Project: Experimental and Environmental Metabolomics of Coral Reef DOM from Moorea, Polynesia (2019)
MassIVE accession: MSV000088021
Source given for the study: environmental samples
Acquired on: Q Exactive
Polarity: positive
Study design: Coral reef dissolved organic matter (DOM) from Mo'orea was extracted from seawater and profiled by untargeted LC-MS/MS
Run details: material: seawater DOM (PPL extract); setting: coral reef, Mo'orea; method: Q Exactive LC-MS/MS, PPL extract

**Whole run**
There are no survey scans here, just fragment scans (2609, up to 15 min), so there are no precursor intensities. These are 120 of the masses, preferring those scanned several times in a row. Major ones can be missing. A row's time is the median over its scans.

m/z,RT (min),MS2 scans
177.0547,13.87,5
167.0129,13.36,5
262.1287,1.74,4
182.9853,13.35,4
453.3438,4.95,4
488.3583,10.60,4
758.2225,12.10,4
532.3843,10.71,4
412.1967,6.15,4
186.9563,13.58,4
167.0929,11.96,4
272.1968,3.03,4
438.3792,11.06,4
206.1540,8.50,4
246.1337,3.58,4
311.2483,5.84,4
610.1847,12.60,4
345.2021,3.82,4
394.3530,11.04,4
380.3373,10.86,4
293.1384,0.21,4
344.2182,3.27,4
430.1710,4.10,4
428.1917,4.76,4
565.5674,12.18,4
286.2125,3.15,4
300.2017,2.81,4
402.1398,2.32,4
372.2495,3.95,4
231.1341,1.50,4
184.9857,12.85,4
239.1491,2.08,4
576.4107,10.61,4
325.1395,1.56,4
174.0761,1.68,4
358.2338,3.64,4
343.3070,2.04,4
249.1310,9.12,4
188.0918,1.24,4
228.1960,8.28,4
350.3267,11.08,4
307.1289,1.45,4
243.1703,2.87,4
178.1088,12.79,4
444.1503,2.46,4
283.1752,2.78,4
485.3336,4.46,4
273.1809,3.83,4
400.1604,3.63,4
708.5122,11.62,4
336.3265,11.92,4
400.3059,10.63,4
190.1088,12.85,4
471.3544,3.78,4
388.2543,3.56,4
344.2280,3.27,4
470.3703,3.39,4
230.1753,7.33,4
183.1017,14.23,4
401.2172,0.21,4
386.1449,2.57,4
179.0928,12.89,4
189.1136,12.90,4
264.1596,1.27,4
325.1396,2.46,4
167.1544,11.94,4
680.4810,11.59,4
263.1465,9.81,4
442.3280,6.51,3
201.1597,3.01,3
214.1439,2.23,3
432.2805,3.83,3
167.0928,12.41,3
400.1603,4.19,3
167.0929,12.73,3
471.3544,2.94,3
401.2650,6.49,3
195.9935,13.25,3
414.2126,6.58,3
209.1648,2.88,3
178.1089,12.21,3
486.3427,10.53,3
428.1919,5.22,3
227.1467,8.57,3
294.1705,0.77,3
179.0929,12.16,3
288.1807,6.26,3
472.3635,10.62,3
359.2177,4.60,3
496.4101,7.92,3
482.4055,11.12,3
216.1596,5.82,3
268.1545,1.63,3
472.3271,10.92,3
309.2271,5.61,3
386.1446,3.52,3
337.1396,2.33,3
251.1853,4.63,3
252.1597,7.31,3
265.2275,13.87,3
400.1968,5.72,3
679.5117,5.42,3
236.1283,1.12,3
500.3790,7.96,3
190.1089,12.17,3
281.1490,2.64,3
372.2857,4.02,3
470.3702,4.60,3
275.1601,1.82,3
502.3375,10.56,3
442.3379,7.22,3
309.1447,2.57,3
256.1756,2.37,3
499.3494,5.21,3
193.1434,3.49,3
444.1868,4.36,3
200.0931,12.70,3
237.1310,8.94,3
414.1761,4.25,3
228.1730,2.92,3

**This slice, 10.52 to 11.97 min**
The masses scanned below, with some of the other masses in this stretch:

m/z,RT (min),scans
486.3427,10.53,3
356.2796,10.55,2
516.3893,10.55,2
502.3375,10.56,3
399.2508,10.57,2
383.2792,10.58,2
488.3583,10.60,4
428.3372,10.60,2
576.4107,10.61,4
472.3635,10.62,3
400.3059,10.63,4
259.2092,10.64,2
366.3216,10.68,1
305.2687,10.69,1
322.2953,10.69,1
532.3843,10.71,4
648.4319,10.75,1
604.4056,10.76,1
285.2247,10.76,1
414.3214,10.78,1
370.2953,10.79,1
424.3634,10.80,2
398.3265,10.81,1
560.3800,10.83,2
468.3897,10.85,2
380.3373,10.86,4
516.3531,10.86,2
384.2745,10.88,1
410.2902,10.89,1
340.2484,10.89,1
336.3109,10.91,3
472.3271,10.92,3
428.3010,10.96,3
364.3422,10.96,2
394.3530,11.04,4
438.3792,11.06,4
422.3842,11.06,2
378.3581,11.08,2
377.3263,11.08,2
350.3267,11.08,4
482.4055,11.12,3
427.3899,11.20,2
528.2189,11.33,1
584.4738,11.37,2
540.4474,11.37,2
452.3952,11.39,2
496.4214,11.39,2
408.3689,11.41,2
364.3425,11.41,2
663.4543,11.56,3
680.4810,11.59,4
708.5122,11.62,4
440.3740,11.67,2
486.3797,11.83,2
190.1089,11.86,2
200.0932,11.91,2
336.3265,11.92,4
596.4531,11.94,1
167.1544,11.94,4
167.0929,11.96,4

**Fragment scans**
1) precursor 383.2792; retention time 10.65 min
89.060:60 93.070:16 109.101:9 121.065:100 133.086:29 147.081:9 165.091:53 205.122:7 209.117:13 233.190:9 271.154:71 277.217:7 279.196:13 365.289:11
Composition C22H39O5+; not identified further. Likely class: Benzene and substituted derivatives. May be an in-source fragment.
Peak assignments: 279.196 C17H27O3+; 277.217 C18H29O2+; 271.154 C14H23O5+; 233.190 C16H25O+; 209.117 C12H17O3+; 205.122 C13H17O2+; 165.091 C10H13O2+; 147.081 C10H11O+; 121.065 C8H9O+; 109.101 C8H13+; 93.070 C7H9+

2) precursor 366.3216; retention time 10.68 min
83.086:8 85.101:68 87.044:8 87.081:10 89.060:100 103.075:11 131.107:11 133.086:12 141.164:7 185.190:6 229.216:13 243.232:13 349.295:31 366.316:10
Likely formula C19H40O5 ([M+NH4]+, ion C19H44NO5+).
Peak assignments: 349.295 C19H41O5+; 185.190 C12H25O+; 141.164 C10H21+; 131.107 C7H15O2+; 103.075 C5H11O2+; 87.081 C5H11O+; 87.044 C4H7O2+; 85.101 C6H13+; 83.086 C6H11+

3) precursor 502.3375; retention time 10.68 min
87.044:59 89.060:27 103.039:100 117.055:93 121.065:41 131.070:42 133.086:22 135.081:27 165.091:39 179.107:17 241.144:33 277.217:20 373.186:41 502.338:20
[M+NH4]+ of C26H44O8; a weak lead is CC(C)(C)CC(C)(C)c1ccc(OCCOCCOCCOCCOCCOCC(=O)O)cc1 or something close to it.
Candidates for C26H44O8 [M+NH4]+, with the chance of each: CC(C)(C)CC(C)(C)c1ccc(OCCOCCOCCOCCOCCOCC(=O)O)cc1, p=16%; CCCCCCCCc1ccc(OCCOCCOCCOCCOCCOCC(=O)O)cc1, p=6%; none of these, p=78%
Peak assignments: 502.338 C26H48NO8+ (precursor); 373.186 C18H29O8+; 277.217 C18H29O2+; 241.144 C13H21O4+; 179.107 C11H15O2+; 165.091 C10H13O2+; 135.081 C9H11O+; 133.086 C6H13O3+; 131.070 C6H11O3+; 121.065 C8H9O+; 117.055 C5H9O3+; 103.039 C4H7O3+; 89.060 C4H9O2+; 87.044 C4H7O2+

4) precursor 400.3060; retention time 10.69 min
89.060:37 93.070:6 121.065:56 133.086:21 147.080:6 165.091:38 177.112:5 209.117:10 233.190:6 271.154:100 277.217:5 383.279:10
[M+NH4]+ of C22H38O5, probably Triton X-45(n=4), CC(C)(C)CC(C)(C)c1ccc(OCCOCCOCCOCCO)cc1. Likely class: Benzene and substituted derivatives.
Candidates for C22H38O5 [M+NH4]+, with the chance of each: Triton X-45(n=4), CC(C)(C)CC(C)(C)c1ccc(OCCOCCOCCOCCO)cc1, p=79%; none of these, p=21%
Peak assignments: 383.279 C22H39O5+; 271.154 C14H23O5+ (*c1ccc(OCCOCCOCCOCCO)cc1); 209.117 C12H17O3+; 165.091 C10H13O2+; 147.080 C10H11O+; 121.065 C8H9O+; 93.070 C7H9+

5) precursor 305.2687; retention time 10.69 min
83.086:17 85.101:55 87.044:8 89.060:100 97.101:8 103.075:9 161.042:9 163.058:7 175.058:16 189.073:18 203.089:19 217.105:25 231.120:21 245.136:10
Likely formula C17H36O4 ([M+H]+, ion C17H37O4+). Likely class: Organooxygen compounds.
Peak assignments: 103.075 C5H11O2+; 97.101 C7H13+; 87.044 C4H7O2+; 85.101 C6H13+; 83.086 C6H11+

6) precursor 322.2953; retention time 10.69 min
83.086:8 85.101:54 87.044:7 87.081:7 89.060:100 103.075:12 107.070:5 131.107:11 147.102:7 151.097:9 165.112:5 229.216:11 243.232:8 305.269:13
Elutes with scan 5, and the two masses fit one molecule, C17H36O4, as [M+H]+ there and [M+NH4]+ here. So this ion is probably C17H40NO4+.
Candidates for C17H36O4 [M+NH4]+, with the chance of each: CCCCCCCCCCOCCOCCOCC(C)O (in silico), p=16%; none of these, p=84%
Peak assignments: 305.269 C17H37O4+; 243.232 C15H31O2+; 229.216 C14H29O2+; 165.112 C7H17O4+; 151.097 C6H15O4+; 147.102 C7H15O3+; 131.107 C7H15O2+; 107.070 C4H11O3+; 103.075 C5H11O2+; 87.081 C5H11O+; 87.044 C4H7O2+; 85.101 C6H13+; 83.086 C6H11+

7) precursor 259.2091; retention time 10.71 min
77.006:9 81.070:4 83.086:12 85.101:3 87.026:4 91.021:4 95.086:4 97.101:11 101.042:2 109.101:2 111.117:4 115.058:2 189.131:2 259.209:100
Likely formula C15H30OS ([M+H]+, ion C15H31OS+).
Peak assignments: 259.209 C15H31OS+ (precursor); 189.131 C10H21OS+; 115.058 C6H11S+; 111.117 C8H15+; 109.101 C8H13+; 101.042 C5H9S+; 97.101 C7H13+; 95.086 C7H11+; 91.021 C3H7OS+; 87.026 C4H7S+; 85.101 C6H13+; 83.086 C6H11+; 81.070 C6H9+; 77.006 C2H5OS+

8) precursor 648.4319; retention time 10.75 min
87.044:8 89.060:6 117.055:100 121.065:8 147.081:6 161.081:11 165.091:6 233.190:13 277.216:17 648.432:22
Likely formula C33H58O11 ([M+NH4]+, ion C33H62NO11+). Likely class: Benzene and substituted derivatives.
Candidates for C33H58O11 [M+NH4]+, with the chance of each: COC(=O)COCCOCCOCCOCCOCCOCCOCCOCCOc1ccc(C(C)(C)CC(C)(C)C)cc1 (in silico), p=19%; CCCCCCCCc1ccc(OCCOCCOCCOCCOCCOCCOCCOCCOCC(=O)OC)cc1, p=4%; none of these, p=77%
Peak assignments: 648.432 C33H62NO11+ (precursor); 277.216 C18H29O2+; 233.190 C16H25O+; 165.091 C10H13O2+; 161.081 C7H13O4+; 147.081 C10H11O+; 121.065 C8H9O+; 117.055 C5H9O3+; 89.060 C4H9O2+; 87.044 C4H7O2+

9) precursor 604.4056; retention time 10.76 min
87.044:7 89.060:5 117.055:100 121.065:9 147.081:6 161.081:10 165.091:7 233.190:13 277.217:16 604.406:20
Likely formula C31H54O10 ([M+NH4]+, ion C31H58NO10+).
Candidates for C31H54O10 [M+NH4]+, with the chance of each: COC(=O)COCCOCCOCCOCCOCCOCCOCCOc1ccc(C(C)(C)CC(C)(C)C)cc1 (in silico), p=17%; CCCCCCCCc1ccc(OCCOCCOCCOCCOCCOCCOCCOCC(=O)OC)cc1, p=10%; none of these, p=73%
Peak assignments: 604.406 C31H58NO10+ (precursor); 277.217 C18H29O2+; 233.190 C16H25O+; 165.091 C10H13O2+; 161.081 C7H13O4+; 147.081 C10H11O+; 121.065 C8H9O+; 117.055 C5H9O3+; 89.060 C4H9O2+; 87.044 C4H7O2+

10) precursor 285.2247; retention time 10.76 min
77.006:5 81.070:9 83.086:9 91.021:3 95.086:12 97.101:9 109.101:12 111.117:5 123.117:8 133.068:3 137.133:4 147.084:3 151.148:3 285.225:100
Likely formula C17H32OS ([M+H]+, ion C17H33OS+).
Peak assignments: 285.225 C17H33OS+ (precursor); 151.148 C11H19+; 147.084 C7H15OS+; 137.133 C10H17+; 133.068 C6H13OS+; 123.117 C9H15+; 111.117 C8H15+; 109.101 C8H13+; 97.101 C7H13+; 95.086 C7H11+; 91.021 C3H7OS+; 83.086 C6H11+; 81.070 C6H9+; 77.006 C2H5OS+

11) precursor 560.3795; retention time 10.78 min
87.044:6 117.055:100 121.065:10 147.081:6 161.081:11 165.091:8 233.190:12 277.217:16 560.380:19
Likely formula C29H50O9 ([M+NH4]+, ion C29H54NO9+). Likely class: Benzene and substituted derivatives.
Candidates for C29H50O9 [M+NH4]+, with the chance of each: COC(=O)COCCOCCOCCOCCOCCOCCOc1ccc(C(C)(C)CC(C)(C)C)cc1 (in silico), p=22%; CCCCCCCCc1ccc(OCCOCCOCCOCCOCCOCCOCC(=O)OC)cc1, p=4%; none of these, p=74%
Peak assignments: 560.380 C29H54NO9+ (precursor); 277.217 C18H29O2+; 233.190 C16H25O+; 165.091 C10H13O2+; 161.081 C7H13O4+; 147.081 C10H11O+; 121.065 C8H9O+; 117.055 C5H9O3+; 87.044 C4H7O2+

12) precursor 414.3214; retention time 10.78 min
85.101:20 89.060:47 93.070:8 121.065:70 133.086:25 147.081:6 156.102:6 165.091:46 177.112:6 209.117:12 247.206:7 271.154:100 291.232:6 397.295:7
Composition C23H44NO5+; not identified further.
Peak assignments: 397.295 C23H41O5+; 271.154 C14H23O5+; 209.117 C12H17O3+; 165.091 C10H13O2+; 156.102 C8H14NO2+; 147.081 C10H11O+; 121.065 C8H9O+; 93.070 C7H9+; 85.101 C6H13+

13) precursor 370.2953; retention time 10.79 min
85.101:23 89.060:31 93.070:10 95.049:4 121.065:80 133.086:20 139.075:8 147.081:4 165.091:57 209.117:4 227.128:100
Likely formula C21H36O4 ([M+NH4]+, ion C21H40NO4+).
Candidates for C21H36O4 [M+NH4]+, with the chance of each: CCCCCCC(C)(C)c1ccc(OCCOCCOCCO)cc1, p=29%; none of these, p=71%
Peak assignments: 227.128 C12H19O4+; 165.091 C10H13O2+; 147.081 C10H11O+; 139.075 C8H11O2+; 121.065 C8H9O+; 95.049 C6H7O+; 93.070 C7H9+; 85.101 C6H13+

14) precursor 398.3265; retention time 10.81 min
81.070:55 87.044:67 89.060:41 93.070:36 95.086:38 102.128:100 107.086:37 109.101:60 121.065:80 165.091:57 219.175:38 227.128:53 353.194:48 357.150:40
Composition C23H44NO4+; not identified further.
Peak assignments: 227.128 C12H19O4+; 165.091 C10H13O2+; 121.065 C8H9O+; 109.101 C8H13+; 107.086 C8H11+; 95.086 C7H11+; 93.070 C7H9+; 87.044 C4H7O2+; 81.070 C6H9+

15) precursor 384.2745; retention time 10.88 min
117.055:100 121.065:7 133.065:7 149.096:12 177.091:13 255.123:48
Composition C21H38NO5+; not identified further. Likely class: Benzene and substituted derivatives.
Peak assignments: 255.123 C13H19O5+; 177.091 C11H13O2+; 149.096 C10H13O+; 133.065 C9H9O+; 121.065 C8H9O+; 117.055 C5H9O3+

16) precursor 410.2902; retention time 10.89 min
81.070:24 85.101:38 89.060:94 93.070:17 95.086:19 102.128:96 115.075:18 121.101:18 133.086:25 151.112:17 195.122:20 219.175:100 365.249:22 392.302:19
Composition C23H40NO5+; not identified further.
Peak assignments: 219.175 C15H23O+; 195.122 C8H19O5+; 151.112 C10H15O+; 121.101 C9H13+; 115.075 C6H11O2+; 95.086 C7H11+; 93.070 C7H9+; 85.101 C6H13+; 81.070 C6H9+

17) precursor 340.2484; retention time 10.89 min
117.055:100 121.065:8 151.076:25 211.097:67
Composition C19H34NO4+; not identified further. Likely class: Benzene and substituted derivatives.
Peak assignments: 211.097 C11H15O4+; 151.076 C9H11O2+; 121.065 C8H9O+; 117.055 C5H9O3+

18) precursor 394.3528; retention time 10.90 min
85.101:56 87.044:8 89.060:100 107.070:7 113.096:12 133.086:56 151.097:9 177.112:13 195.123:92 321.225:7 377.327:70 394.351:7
Likely formula C21H44O5 ([M+NH4]+, ion C21H48NO5+).
Candidates for C21H44O5 [M+NH4]+, with the chance of each: 2-[2-[2-(2-tridecoxyethoxy)ethoxy]ethoxy]ethanol, CCCCCCCCCCCCCOCCOCCOCCOCCO, p=39%; 2-[2-[2-[2-(11-methyldodecoxy)ethoxy]ethoxy]ethoxy]ethanol, CC(C)CCCCCCCCCCOCCOCCOCCOCCO, p=11%; CCCCCCCCCC(C)CCOCCOCCOCCOCCO (in silico), p=3%; none of these, p=47%
Peak assignments: 394.351 C21H48NO5+ (precursor); 377.327 C21H45O5+; 195.123 C8H19O5+; 151.097 C6H15O4+; 113.096 C7H13O+; 107.070 C4H11O3+; 87.044 C4H7O2+; 85.101 C6H13+

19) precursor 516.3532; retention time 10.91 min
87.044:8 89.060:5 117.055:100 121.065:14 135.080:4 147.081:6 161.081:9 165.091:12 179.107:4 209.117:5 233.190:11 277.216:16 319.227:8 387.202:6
Likely formula C27H46O8 ([M+NH4]+, ion C27H50NO8+). Likely class: Benzene and substituted derivatives.
Candidates for C27H46O8 [M+NH4]+, with the chance of each: COC(=O)COCCOCCOCCOCCOCCOc1ccc(C(C)(C)CC(C)(C)C)cc1 (in silico), p=23%; none of these, p=77%
Peak assignments: 387.202 C19H31O8+; 277.216 C18H29O2+; 233.190 C16H25O+; 209.117 C12H17O3+; 179.107 C11H15O2+; 165.091 C10H13O2+; 161.081 C7H13O4+; 147.081 C10H11O+; 135.080 C9H11O+; 121.065 C8H9O+; 117.055 C5H9O3+; 87.044 C4H7O2+

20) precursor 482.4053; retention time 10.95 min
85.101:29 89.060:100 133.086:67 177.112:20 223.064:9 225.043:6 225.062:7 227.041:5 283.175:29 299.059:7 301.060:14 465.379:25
Likely formula C25H52O7 ([M+NH4]+, ion C25H56NO7+). Likely class: Organooxygen compounds.
Peak assignments: 465.379 C25H53O7+; 283.175 C12H27O7+; 85.101 C6H13+

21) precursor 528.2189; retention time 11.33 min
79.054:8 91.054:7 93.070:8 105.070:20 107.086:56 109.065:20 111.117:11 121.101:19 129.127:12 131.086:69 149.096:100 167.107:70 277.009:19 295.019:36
Fragments with one fitting formula: 149.096 C10H13O+, 131.086 C10H11+, 129.127 C8H17O+, 121.101 C9H13+, 111.117 C8H15+, 109.065 C7H9O+, 107.086 C8H11+, 105.070 C8H9+, 93.070 C7H9+, 91.054 C7H7+, 79.054 C6H7+. Formula candidates: C23H34N3O11+ 0.45. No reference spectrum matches.

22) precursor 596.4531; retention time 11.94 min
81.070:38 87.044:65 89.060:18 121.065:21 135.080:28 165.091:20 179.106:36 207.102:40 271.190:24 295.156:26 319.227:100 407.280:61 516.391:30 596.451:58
Ion formula probably C34H62NO7+.
Peak assignments: 596.451 C34H62NO7+ (precursor); 516.391 C28H54NO7+; 407.280 C24H39O5+; 319.227 C20H31O3+; 295.156 C19H21NO2+•; 271.190 C15H27O4+; 207.102 C12H15O3+; 179.106 C11H15O2+; 165.091 C10H13O2+; 135.080 C9H11O+; 121.065 C8H9O+; 87.044 C4H7O2+; 81.070 C6H9+

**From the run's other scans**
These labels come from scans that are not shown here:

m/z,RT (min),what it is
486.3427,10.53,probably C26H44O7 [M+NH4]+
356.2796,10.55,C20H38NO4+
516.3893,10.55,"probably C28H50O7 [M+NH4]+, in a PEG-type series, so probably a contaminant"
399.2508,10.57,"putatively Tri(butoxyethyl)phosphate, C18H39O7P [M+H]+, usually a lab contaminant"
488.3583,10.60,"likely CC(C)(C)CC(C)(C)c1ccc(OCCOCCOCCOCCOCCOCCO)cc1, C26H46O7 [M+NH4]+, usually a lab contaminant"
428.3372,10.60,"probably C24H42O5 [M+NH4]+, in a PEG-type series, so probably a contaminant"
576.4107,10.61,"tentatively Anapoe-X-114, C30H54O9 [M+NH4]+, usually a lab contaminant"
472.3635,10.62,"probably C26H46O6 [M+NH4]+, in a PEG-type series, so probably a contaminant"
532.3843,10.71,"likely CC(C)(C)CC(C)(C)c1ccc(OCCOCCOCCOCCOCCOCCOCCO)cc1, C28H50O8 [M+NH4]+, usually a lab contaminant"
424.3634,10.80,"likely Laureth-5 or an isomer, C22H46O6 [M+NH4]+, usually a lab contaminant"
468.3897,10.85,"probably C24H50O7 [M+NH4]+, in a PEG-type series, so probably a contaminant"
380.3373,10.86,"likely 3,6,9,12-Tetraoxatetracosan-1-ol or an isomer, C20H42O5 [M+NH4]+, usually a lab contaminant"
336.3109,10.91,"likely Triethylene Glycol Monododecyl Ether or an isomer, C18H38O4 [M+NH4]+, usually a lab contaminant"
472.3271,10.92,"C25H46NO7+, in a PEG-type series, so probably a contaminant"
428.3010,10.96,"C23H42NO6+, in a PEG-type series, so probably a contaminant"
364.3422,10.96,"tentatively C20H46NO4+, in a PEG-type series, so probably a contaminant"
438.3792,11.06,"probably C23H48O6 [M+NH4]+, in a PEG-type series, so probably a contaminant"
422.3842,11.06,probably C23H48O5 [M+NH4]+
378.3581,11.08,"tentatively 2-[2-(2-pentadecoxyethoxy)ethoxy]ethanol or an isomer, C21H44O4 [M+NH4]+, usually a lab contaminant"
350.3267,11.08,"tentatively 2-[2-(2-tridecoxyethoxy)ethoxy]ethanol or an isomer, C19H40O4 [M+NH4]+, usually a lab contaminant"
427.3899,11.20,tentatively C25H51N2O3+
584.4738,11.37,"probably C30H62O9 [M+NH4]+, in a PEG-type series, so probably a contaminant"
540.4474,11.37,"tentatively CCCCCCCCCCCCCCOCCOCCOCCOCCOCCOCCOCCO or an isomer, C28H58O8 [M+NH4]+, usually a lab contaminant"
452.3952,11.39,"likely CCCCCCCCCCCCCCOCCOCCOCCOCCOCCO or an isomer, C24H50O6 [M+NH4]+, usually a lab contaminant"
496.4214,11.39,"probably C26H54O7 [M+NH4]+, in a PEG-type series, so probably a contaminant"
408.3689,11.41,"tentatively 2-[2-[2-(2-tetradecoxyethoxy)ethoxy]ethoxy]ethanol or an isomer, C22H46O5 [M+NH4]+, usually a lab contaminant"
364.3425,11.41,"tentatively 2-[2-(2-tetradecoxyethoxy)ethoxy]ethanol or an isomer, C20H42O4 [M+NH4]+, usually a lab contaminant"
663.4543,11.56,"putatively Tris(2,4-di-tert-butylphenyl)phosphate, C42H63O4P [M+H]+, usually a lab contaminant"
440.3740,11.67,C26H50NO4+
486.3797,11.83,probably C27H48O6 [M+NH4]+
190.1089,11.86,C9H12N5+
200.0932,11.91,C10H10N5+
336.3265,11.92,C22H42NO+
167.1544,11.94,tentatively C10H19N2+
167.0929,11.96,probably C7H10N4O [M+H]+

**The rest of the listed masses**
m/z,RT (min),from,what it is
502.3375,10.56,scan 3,"tentatively CC(C)(C)CC(C)(C)c1ccc(OCCOCCOCCOCCOCCOCC(=O)O)cc1 or an isomer, C26H44O8 [M+NH4]+, usually a lab contaminant"
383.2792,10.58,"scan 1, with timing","probably [M+H]+ of the molecule that gives 400.3059 (likely Triton X-45(n=4)), usually a lab contaminant"
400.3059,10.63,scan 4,"likely Triton X-45(n=4), C22H38O5 [M+NH4]+, usually a lab contaminant"
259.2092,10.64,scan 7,probably C15H30OS [M+H]+
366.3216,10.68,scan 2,probably C19H40O5 [M+NH4]+
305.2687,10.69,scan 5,probably C17H36O4 [M+H]+
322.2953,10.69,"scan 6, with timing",probably [M+NH4]+ of the molecule that gives 305.2687 (C17H36O4)
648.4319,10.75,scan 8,"probably C33H58O11 [M+NH4]+, in a PEG-type series, so probably a contaminant"
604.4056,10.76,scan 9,"probably C31H54O10 [M+NH4]+, in a PEG-type series, so probably a contaminant"
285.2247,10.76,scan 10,probably C17H32OS [M+H]+
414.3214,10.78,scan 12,C23H44NO5+
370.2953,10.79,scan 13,probably C21H36O4 [M+NH4]+
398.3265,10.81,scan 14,C23H44NO4+
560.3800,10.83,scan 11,"probably C29H50O9 [M+NH4]+, in a PEG-type series, so probably a contaminant"
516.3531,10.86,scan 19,"probably C27H46O8 [M+NH4]+, in a PEG-type series, so probably a contaminant"
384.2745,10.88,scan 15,"C21H38NO5+, in a PEG-type series, so probably a contaminant"
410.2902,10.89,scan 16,C23H40NO5+
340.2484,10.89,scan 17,"C19H34NO4+, in a PEG-type series, so probably a contaminant"
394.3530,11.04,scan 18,"probably C21H44O5 [M+NH4]+, in a PEG-type series, so probably a contaminant"
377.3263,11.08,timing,"probably [M+H]+ of the molecule that gives 394.3530 (C21H44O5), in a PEG-type series, so probably a contaminant"
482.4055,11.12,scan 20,"probably C25H52O7 [M+NH4]+, in a PEG-type series, so probably a contaminant"
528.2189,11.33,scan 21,unknown
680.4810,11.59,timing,"probably [M+NH4]+ of the molecule that gives 663.4543 (putatively Tris(2,4-di-tert-butylphenyl)phosphate), usually a lab contaminant"
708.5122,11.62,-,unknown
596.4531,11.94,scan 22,tentatively C34H62NO7+

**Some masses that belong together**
- At 10.63 min, 2 masses probably come from one molecule, likely Triton X-45(n=4) (C22H38O5), usually a lab contaminant: 400.3059 [M+NH4]+ and 383.2792 [M+H]+.
- At 10.69 min, 2 masses probably come from one molecule, C17H36O4: 305.2687 [M+H]+ and 322.2953 [M+NH4]+.
- At 11.04 min, 2 masses probably come from one molecule, C21H44O5, in a PEG-type series, so probably a contaminant: 394.3530 [M+NH4]+ and 377.3263 [M+H]+.
- At 11.56 min, 2 masses probably come from one molecule, putatively Tris(2,4-di-tert-butylphenyl)phosphate (C42H63O4P), usually a lab contaminant: 663.4543 [M+H]+ and 680.4810 [M+NH4]+.